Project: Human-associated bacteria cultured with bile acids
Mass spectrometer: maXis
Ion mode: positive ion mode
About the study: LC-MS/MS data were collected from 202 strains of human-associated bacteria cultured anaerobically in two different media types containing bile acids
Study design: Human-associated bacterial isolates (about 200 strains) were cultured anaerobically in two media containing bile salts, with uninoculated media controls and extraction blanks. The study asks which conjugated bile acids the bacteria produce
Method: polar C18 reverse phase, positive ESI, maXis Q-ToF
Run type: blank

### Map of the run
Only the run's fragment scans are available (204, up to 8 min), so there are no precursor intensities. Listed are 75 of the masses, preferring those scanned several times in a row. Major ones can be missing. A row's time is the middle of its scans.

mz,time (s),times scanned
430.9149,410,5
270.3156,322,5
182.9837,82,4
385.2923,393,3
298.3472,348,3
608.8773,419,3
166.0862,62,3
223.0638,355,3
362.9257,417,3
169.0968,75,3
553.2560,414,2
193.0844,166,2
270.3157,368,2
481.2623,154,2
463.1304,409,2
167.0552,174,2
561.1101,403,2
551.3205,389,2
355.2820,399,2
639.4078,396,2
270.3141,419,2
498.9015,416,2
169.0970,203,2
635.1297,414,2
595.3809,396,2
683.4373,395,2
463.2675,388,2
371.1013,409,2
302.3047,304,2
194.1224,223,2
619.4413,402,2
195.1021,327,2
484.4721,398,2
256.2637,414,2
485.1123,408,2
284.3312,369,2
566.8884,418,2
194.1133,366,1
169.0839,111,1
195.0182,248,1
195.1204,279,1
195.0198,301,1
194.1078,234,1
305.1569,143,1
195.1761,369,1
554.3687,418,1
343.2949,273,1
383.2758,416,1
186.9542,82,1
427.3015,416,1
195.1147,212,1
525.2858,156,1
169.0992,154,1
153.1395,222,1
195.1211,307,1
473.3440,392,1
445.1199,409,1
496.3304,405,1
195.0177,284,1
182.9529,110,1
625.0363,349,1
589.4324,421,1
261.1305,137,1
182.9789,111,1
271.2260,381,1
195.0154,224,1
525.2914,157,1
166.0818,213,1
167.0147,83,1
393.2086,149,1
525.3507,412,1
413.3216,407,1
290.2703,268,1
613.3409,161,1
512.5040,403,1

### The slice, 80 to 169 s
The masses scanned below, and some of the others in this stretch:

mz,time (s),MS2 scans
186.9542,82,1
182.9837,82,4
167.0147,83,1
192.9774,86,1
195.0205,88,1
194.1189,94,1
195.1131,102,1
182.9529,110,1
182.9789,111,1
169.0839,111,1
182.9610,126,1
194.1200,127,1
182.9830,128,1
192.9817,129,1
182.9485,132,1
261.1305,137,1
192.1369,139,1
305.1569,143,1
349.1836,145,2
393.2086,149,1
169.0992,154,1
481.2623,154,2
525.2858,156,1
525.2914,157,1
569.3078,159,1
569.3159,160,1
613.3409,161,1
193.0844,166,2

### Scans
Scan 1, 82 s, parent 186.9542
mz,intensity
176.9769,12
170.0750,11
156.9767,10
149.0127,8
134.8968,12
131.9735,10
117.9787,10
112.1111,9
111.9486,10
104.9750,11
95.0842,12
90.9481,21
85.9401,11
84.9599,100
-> Reads as inorganic or metal-containing ion. (p = 0.65)

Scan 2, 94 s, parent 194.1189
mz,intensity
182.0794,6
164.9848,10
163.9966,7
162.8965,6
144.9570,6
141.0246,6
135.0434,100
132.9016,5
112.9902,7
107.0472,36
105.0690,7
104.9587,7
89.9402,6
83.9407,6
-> The ion is C11H16NO2+. A better scan would help confirm this. (p = 0.98).
Chance of each structure for C11H16NO2 [M]+:
- (4-carboxyphenyl)methyl-trimethylazanium, C[N+](C)(C)Cc1ccc(C(=O)O)cc1: 0.24
- other: 0.76
Peak assignments:
- 135.0434 C8H7O2+ (loss of C3H9N)
- 105.0690 C8H9+ (loss of C3H7NO2)

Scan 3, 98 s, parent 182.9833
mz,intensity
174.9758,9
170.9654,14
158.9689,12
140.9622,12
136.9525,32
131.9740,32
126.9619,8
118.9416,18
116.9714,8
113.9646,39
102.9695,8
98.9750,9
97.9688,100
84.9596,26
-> Reads as inorganic or metal-containing ion. (p = 0.65)

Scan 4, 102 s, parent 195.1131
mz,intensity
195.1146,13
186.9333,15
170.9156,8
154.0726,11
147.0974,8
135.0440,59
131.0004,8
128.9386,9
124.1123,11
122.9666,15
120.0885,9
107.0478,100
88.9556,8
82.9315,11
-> Ion formula probably C10H15N2O2+.

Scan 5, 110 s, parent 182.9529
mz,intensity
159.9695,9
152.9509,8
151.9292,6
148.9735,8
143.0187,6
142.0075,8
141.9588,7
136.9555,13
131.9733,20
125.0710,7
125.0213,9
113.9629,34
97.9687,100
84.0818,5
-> Reads as inorganic or metal-containing ion. (p = 0.65)

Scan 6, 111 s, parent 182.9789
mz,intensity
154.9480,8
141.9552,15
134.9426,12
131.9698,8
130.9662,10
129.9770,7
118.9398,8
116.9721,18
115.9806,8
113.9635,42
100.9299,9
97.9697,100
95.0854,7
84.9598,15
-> Reads as inorganic or metal-containing ion. (p = 0.65)

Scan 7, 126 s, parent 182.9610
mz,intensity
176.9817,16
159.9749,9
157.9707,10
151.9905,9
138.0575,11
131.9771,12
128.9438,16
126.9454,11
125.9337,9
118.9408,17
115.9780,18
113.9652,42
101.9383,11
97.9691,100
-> Reads as inorganic or metal-containing ion. (p = 0.65)

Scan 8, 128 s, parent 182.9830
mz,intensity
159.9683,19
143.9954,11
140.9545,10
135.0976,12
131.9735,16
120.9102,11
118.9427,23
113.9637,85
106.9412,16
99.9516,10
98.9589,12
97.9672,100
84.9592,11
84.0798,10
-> Reads as inorganic or metal-containing ion. (p = 0.65)

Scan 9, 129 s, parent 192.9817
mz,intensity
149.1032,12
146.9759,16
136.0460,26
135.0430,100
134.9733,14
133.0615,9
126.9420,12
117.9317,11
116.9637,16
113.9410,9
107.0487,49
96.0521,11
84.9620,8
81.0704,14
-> Precursor loses CH2O2 to 146.9759.

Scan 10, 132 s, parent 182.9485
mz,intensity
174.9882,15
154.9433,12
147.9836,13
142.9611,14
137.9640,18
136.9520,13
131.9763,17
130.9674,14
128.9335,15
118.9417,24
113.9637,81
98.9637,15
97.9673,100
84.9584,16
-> Reads as inorganic or metal-containing ion. (p = 0.65)

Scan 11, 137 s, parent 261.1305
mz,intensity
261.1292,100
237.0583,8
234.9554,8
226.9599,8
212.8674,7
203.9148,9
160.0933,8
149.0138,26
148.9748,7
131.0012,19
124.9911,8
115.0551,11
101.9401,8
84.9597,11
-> Low-mass fragments fit 115.0551 C9H7+.

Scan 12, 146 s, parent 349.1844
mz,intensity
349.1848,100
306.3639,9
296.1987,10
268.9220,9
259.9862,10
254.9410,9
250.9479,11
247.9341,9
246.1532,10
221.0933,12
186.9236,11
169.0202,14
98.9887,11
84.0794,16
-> Ion formula probably C18H23F2N4O+. A better scan would help confirm this.

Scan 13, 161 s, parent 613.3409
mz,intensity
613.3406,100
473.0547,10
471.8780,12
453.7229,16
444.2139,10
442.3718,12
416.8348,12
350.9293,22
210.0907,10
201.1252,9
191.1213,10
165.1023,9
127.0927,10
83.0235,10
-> Low-mass fragments fit 83.0235 C3H3N2O+.

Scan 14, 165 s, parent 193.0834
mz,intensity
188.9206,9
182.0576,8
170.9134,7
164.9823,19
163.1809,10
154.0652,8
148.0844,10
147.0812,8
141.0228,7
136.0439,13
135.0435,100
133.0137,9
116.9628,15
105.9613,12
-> Ion formula probably C9H14NaO3+. This ion alone may not settle the call.

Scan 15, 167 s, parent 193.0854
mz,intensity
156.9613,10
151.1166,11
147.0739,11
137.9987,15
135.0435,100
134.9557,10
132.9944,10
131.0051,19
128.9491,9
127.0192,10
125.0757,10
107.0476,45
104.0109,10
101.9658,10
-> Ion formula probably C11H13O3+. Much of the strong signal is not assigned to this ion.

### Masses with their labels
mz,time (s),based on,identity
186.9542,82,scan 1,probably an inorganic or metal-containing ion
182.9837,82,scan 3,probably an inorganic or metal-containing ion
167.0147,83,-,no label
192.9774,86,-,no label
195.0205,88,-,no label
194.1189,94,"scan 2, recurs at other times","probably C11H16NO2+ (perhaps background, or a peak's tail)"
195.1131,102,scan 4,tentatively C10H15N2O2+
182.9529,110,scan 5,probably an inorganic or metal-containing ion
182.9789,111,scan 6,probably an inorganic or metal-containing ion
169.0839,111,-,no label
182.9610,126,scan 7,probably an inorganic or metal-containing ion
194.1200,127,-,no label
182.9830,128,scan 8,probably an inorganic or metal-containing ion
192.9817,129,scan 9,no label
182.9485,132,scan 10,probably an inorganic or metal-containing ion
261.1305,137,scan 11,no label
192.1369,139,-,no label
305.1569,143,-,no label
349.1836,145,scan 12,tentatively C18H23F2N4O+
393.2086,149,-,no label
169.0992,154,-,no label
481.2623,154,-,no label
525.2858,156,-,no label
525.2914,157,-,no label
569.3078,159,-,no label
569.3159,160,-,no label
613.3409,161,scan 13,no label
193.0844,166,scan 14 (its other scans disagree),tentatively C9H14NaO3+